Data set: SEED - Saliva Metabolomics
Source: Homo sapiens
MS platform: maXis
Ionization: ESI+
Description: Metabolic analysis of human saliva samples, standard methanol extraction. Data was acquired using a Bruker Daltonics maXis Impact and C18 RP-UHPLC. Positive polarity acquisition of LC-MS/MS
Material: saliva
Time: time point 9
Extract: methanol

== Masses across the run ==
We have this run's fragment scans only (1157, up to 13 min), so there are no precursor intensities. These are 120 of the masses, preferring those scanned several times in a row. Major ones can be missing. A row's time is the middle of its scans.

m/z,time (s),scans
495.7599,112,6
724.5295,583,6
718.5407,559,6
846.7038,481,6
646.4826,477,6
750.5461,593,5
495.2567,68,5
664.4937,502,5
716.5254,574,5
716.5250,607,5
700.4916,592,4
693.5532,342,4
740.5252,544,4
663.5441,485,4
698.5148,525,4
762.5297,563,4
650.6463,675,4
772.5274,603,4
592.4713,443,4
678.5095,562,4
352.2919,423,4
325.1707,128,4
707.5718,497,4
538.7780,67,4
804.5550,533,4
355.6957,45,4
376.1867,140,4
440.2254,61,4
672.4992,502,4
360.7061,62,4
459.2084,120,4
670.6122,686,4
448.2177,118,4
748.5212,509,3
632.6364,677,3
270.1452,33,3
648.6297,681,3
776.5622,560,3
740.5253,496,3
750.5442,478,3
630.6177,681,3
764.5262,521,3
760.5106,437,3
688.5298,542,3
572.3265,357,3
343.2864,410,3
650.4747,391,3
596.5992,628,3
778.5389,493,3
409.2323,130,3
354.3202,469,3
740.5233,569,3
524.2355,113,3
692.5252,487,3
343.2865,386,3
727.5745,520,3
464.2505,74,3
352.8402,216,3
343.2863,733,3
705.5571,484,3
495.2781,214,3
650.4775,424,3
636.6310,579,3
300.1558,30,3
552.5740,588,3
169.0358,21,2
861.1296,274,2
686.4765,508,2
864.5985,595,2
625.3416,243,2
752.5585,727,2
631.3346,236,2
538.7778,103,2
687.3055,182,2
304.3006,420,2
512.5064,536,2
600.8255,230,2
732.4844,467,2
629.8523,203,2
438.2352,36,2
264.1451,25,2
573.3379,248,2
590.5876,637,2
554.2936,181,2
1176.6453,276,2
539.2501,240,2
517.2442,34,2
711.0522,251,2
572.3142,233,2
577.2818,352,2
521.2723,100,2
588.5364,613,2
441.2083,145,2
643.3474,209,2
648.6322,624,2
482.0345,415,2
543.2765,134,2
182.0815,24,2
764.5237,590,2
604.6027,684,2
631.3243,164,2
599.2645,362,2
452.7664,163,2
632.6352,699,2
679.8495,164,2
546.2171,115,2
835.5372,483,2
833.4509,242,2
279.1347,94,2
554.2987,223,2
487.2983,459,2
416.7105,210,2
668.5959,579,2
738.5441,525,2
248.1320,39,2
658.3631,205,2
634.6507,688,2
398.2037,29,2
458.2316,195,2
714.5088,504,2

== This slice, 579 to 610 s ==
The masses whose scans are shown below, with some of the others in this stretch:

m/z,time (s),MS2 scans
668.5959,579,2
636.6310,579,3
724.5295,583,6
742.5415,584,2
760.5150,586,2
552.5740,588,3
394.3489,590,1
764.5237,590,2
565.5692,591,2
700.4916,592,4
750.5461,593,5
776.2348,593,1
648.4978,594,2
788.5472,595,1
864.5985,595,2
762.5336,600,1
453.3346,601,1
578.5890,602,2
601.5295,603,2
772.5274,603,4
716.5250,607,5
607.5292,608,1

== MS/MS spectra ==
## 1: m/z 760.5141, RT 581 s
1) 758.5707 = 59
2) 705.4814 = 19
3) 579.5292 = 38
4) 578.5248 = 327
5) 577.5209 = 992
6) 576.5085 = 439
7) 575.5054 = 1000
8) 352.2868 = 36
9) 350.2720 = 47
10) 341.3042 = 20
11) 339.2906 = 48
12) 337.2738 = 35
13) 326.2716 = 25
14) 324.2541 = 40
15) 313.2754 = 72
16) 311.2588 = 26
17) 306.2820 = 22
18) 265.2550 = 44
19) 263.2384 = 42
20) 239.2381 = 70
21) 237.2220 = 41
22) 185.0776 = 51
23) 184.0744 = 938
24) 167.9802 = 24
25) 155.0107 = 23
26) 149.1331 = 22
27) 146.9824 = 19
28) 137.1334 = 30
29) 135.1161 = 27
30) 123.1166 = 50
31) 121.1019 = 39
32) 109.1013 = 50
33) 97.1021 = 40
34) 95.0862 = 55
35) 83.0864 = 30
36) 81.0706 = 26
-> Assigned product ions: 577.5209 C37H69O4+, 575.5054 C37H67O4+, 313.2754 C19H37O3+, 239.2381 C16H31O+, 109.1013 C8H13+, 95.0862 C7H11+. [M+H]+ of PS 34:2, C40H74NO10P (rule-based lipid annotation).

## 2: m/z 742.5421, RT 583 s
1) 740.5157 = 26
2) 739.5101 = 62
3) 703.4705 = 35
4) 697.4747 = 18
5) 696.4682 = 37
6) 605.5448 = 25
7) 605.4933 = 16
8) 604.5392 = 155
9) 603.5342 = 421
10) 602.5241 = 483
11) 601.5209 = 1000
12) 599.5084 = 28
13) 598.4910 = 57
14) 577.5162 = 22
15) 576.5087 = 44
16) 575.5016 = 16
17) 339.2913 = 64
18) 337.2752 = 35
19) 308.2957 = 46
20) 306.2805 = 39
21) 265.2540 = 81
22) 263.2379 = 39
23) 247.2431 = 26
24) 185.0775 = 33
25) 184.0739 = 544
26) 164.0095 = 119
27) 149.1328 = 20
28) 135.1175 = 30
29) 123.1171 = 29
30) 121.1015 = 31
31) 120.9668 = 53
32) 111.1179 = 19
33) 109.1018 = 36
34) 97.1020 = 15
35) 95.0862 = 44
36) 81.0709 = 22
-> The ion is C41H77NO8P+. Estimated probability 0.99. Likely class: Glycerophospholipids.

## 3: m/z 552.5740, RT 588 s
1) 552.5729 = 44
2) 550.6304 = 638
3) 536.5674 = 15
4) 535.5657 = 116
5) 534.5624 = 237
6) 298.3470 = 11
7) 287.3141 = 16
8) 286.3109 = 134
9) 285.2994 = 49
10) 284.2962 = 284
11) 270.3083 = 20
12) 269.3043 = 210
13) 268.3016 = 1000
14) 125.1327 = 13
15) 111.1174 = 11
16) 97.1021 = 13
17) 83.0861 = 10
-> Likely formula C36H73NO2 ([M+H]+, ion C36H74NO2+). Estimated probability 0.98.
Ranked candidates for C36H73NO2 [M+H]+: 0.25 N-[(2S,3R)-3-hydroxyoctadecan-2-yl]octadecanamide, CCCCCCCCCCCCCCCCCC(=O)NC(C)C(O)CCCCCCCCCCCCCCC; 0.06 N-(12-hydroxyoctadecyl)octadecanamide, CCCCCCCCCCCCCCCCCC(=O)NCCCCCCCCCCCC(O)CCCCCC; 0.69 something else

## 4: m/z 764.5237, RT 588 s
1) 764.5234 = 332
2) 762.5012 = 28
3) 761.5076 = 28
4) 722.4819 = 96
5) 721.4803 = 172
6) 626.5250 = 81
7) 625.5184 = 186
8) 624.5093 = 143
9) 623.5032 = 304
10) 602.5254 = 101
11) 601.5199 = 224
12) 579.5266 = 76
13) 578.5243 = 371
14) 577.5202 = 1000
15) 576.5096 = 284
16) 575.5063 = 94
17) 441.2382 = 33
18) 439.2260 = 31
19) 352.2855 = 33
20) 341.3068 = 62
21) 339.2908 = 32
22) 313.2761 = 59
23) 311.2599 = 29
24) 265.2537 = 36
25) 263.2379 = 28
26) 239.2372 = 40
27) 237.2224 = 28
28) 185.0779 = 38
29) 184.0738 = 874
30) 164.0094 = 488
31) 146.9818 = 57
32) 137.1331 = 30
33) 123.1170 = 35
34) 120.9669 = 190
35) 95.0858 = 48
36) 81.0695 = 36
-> Losses from the precursor: C2H8NO4P to 623.5032. Fragment formulas: 625.5184 C41H69O4+, 601.5199 C39H69O4+, 577.5202 C37H69O4+, 184.0738 C5H15NO4P+. Best ion formula, uncertain: C43H75NO8P+. Estimated probability 0.76. Likely class: Glycerophospholipids.

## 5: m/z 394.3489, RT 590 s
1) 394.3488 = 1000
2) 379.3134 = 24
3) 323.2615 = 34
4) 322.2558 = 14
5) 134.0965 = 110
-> Likely DODPA, CC(C)(C)CC(C)(C)c1ccc(Nc2ccc(C(C)(C)CC(C)(C)C)cc2)cc1 or a close isomer (C28H43N, [M+H]+). Estimated probability 0.82. Likely class: Benzene and substituted derivatives.
Ranked candidates for C28H43N [M+H]+: 0.47 DODPA, CC(C)(C)CC(C)(C)c1ccc(Nc2ccc(C(C)(C)CC(C)(C)C)cc2)cc1; 0.13 CCCCCC(C)(C)c1ccc(Nc2ccc(C(C)(C)CCCCC)cc2)cc1; 0.04 CCC(C)(C)C(C)(C)c1ccc(Nc2ccc(C(C)(C)C(C)(C)CC)cc2)cc1; 0.03 CCCC(C)C(C)(C)c1ccc(Nc2ccc(C(C)(C)C(C)CCC)cc2)cc1; 0.33 something else

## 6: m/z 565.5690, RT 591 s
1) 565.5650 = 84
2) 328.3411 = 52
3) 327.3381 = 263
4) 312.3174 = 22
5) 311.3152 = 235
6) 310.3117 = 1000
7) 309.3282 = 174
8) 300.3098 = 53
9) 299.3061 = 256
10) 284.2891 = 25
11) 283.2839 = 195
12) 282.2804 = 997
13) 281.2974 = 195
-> Likely N-[2-(hexadecanoylamino)ethyl]octadecanamide, CCCCCCCCCCCCCCCCCC(=O)NCCNC(=O)CCCCCCCCCCCCCCC or a close isomer (C36H72N2O2, [M+H]+). Estimated probability 0.73. Likely class: Fatty Acyls.

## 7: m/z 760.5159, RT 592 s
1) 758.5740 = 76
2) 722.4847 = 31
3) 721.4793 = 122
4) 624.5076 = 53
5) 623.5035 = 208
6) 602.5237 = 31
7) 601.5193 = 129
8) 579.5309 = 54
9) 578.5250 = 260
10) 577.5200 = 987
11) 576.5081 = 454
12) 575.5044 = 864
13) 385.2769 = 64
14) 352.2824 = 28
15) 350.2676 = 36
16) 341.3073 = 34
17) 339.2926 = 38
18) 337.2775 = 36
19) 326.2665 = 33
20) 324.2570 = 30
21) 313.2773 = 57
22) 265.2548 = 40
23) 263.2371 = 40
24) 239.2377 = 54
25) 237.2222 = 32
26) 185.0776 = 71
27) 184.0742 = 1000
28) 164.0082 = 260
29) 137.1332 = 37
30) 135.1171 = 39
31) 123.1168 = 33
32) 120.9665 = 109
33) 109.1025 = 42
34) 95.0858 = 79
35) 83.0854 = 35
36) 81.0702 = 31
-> Fragments: 623.5035 C34H72O7P+, 601.5193 C39H69O4+, 577.5200 C37H69O4+, 575.5044 C37H67O4+, 385.2769 C25H37O3+, 95.0858 C7H11+. Lipid: PS 34:2 (C40H74NO10P, [M+H]+). Only the total of carbons and double bonds is known.

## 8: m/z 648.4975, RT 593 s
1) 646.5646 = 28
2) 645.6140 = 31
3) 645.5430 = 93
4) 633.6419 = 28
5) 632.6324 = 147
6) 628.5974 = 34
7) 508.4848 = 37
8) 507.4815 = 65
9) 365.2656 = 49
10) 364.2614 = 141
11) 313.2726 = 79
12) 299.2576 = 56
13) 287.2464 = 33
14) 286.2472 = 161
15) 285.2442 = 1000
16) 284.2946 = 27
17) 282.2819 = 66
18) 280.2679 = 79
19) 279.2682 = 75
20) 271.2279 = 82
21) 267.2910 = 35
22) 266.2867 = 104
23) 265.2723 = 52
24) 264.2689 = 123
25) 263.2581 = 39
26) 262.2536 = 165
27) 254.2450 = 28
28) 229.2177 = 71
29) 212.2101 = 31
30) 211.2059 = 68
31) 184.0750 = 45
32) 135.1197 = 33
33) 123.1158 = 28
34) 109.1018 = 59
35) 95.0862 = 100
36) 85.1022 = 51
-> Fragments: 364.2614 C18H39NO4P+, 285.2442 C17H33O3+, 266.2867 C18H36N+, 264.2689 C18H34N+, 262.2536 C18H32N+, 95.0862 C7H11+. Likely formula C35H70NO7P ([M+H]+, ion C35H71NO7P+). Estimated probability 0.97. Likely class: Glycerophospholipids.

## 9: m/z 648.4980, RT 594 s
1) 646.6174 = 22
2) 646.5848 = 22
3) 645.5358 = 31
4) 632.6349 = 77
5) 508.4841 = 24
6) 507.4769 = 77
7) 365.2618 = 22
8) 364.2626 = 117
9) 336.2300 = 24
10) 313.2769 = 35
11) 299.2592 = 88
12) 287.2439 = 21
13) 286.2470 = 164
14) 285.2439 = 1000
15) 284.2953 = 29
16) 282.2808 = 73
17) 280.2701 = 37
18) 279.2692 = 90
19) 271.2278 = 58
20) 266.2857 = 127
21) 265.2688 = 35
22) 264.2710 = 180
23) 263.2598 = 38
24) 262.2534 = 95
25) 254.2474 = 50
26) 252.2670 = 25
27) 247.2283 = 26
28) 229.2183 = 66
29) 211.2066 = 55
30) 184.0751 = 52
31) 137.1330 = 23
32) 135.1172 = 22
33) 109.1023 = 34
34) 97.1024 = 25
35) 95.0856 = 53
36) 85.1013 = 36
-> Peaks explained: 285.2439 C17H33O3+, 264.2710 C18H34N+. The ion is C35H71NO7P+. Estimated probability 1.00. Likely class: Glycerophospholipids.

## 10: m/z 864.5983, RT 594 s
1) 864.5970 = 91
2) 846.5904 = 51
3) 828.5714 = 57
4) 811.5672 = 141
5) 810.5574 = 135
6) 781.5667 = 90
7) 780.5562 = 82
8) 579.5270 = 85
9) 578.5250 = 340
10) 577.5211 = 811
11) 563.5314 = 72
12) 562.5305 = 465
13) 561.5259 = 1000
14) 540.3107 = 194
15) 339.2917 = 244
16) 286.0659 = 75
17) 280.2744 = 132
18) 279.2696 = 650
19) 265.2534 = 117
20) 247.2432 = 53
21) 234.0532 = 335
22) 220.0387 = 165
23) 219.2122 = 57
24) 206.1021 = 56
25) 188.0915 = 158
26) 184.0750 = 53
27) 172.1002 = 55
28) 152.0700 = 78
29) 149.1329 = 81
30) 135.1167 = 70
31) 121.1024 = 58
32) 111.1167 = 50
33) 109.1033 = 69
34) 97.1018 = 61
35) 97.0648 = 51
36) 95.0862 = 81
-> Fragments with one fitting formula: 149.1329 C11H17+, 121.1024 C9H13+, 111.1167 C8H15+, 97.1018 C7H13+, 95.0862 C7H11+. Formula: undetermined. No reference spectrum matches.

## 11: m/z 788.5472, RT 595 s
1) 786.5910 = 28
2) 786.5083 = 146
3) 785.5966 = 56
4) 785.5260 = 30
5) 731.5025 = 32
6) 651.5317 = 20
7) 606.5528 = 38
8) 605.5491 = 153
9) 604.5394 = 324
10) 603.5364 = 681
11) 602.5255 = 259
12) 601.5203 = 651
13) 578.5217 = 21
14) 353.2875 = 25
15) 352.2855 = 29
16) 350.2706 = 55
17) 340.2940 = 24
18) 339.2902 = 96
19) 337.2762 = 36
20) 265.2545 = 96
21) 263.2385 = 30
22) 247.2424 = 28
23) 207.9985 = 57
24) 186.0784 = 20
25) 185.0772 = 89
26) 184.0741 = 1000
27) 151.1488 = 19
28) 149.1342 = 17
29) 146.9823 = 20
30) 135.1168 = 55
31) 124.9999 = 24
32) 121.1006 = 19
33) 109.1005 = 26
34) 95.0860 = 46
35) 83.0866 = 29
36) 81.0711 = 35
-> Fragments: 605.5491 C39H73O4+, 603.5364 C39H71O4+, 601.5203 C39H69O4+, 339.2902 C21H39O3+, 265.2545 C18H33O+, 135.1168 C10H15+. PS 36:2, C42H78NO10P, [M+H]+; phosphatidylserine by its class-specific fragments. Only the total of carbons and double bonds is known.

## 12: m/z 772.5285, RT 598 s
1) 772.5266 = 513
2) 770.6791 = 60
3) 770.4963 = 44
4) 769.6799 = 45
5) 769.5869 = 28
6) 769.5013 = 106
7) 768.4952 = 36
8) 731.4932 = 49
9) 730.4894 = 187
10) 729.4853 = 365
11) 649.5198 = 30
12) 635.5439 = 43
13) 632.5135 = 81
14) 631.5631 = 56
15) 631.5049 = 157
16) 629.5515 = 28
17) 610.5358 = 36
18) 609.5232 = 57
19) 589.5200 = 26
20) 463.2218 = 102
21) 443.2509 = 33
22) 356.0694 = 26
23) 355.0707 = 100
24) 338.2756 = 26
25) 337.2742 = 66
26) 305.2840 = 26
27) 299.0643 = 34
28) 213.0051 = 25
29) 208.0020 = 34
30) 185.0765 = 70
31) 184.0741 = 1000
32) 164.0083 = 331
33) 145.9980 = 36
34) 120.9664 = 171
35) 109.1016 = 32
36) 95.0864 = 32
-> The ion is C43H76NNaO7P+. Estimated probability 0.91. Likely class: Glycerophospholipids. Another ion of the same compound would help confirm this.

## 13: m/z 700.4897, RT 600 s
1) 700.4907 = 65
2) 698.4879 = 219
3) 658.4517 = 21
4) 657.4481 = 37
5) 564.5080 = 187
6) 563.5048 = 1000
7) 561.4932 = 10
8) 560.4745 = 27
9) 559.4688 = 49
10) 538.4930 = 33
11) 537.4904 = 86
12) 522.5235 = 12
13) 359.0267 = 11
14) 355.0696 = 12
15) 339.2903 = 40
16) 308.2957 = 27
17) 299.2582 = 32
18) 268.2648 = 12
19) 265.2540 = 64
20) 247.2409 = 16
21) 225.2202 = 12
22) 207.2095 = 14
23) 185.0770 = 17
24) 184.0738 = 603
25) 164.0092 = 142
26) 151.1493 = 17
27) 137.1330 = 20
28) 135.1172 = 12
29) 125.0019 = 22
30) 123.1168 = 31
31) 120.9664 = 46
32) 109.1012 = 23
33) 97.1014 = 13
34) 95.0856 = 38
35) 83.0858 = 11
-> Likely formula C36H72NO8P ([M+Na]+, ion C36H72NNaO8P+). Estimated probability 0.86. Likely class: Glycerophospholipids.

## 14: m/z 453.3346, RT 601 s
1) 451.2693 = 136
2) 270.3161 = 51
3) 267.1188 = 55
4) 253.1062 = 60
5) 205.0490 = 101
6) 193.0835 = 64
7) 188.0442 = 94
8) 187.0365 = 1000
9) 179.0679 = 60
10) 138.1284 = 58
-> Best ion formula, uncertain: C28H46NaO3+. Estimated probability 0.58.
Ranked candidates for C28H46O3 [M+Na]+: 0.11 Cc1c(O)cc2c(c1C=O)OC(C)(CCCC(C)CCCC(C)CCCC(C)C)CC2; 0.10 Cc1cc(O)c(C=O)c2c1OC(C)(CCCC(C)CCCC(C)CCCC(C)C)CC2; 0.06 CC(=O)c1c(O)ccc2c1OC(C)(CCCC(C)CCCC(C)CCCC(C)C)CC2; 0.04 CC(=O)c1cc2c(cc1O)OC(C)(CCCC(C)CCCC(C)CCCC(C)C)CC2; 0.69 something else

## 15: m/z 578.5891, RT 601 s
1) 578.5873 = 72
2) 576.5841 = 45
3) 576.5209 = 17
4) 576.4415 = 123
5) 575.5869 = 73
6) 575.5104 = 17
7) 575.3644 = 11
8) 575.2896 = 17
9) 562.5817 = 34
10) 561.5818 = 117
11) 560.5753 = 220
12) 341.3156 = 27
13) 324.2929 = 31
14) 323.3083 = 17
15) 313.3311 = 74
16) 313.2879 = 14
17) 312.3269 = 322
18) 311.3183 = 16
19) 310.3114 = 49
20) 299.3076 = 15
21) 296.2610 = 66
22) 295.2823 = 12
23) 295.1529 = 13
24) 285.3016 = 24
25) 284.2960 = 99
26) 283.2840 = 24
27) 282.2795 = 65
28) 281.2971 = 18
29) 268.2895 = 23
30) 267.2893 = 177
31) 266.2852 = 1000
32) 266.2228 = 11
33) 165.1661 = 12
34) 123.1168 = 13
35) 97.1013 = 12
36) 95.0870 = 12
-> The ion is C38H76NO2+. Estimated probability 1.00.
Ranked candidates for C38H75NO2 [M+H]+: 0.22 N-[(E,2S,3R)-3-hydroxyoctadec-4-en-2-yl]icosanamide, CCCCCCCCCCCCCC=CC(O)C(C)NC(=O)CCCCCCCCCCCCCCCCCCC; 0.78 something else

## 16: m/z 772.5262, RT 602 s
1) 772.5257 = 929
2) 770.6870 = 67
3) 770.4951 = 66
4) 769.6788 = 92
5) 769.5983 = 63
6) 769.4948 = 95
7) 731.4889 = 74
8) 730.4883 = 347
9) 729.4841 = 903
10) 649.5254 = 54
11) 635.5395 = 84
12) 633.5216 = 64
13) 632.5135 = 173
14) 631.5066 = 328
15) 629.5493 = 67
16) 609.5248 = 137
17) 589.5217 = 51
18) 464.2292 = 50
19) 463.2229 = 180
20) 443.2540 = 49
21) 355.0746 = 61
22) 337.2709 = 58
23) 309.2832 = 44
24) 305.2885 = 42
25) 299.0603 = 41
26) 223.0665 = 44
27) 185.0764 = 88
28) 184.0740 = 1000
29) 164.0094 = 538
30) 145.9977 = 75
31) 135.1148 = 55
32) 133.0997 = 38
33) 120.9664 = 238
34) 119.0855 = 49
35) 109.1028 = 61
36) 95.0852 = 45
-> Losses from the precursor: C2H8NO4P to 631.5066. Best ion formula, uncertain: C43H76NNaO7P+. Estimated probability 0.69. Likely class: Glycerophospholipids.

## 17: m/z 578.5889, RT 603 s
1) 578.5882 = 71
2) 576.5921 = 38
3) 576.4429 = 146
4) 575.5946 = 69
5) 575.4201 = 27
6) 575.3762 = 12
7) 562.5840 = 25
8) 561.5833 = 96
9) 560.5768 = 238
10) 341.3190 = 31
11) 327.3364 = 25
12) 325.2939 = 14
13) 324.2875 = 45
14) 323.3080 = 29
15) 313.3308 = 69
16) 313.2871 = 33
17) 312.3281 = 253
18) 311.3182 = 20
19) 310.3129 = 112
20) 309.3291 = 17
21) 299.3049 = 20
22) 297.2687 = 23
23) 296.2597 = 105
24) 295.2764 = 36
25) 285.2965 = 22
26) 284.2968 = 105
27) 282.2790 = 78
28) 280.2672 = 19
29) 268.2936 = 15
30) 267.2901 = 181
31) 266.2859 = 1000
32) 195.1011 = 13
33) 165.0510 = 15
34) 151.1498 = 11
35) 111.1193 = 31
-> The ion is C38H76NO2+. Estimated probability 1.00.
Ranked candidates for C38H75NO2 [M+H]+: 0.22 N-[(E,2S,3R)-3-hydroxyoctadec-4-en-2-yl]icosanamide, CCCCCCCCCCCCCC=CC(O)C(C)NC(=O)CCCCCCCCCCCCCCCCCCC; 0.78 something else

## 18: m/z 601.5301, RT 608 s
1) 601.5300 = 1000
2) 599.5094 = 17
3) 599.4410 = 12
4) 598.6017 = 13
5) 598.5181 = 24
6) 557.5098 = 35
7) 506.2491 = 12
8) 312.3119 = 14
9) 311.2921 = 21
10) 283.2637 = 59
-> Likely inorganic or metal-containing ion. A better scan would help confirm this. Estimated probability 0.77.

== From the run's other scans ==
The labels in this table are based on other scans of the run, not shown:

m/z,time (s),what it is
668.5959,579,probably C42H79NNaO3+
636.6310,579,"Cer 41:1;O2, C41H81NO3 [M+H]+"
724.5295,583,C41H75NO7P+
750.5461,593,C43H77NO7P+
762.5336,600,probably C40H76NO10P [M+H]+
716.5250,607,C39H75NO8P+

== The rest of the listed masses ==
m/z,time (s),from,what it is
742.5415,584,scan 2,C41H77NO8P+
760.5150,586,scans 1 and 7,"PS 34:2, C40H74NO10P [M+H]+"
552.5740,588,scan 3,probably C36H73NO2 [M+H]+
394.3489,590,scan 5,"likely DODPA or an isomer, C28H43N [M+H]+, usually a lab contaminant"
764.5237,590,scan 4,tentatively C43H75NO8P+
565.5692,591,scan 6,"likely N-[2-(hexadecanoylamino)ethyl]octadecanamide or an isomer, C36H72N2O2 [M+H]+, usually a lab contaminant"
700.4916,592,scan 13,probably C36H72NO8P [M+Na]+
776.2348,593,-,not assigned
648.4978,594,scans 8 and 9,probably C35H70NO7P [M+H]+
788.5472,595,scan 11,"PS 36:2, C42H78NO10P [M+H]+"
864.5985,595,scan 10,not assigned
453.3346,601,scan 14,tentatively C28H46NaO3+
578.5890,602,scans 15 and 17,C38H76NO2+
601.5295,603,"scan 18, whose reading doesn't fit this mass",not assigned
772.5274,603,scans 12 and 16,probably C43H76NNaO7P+
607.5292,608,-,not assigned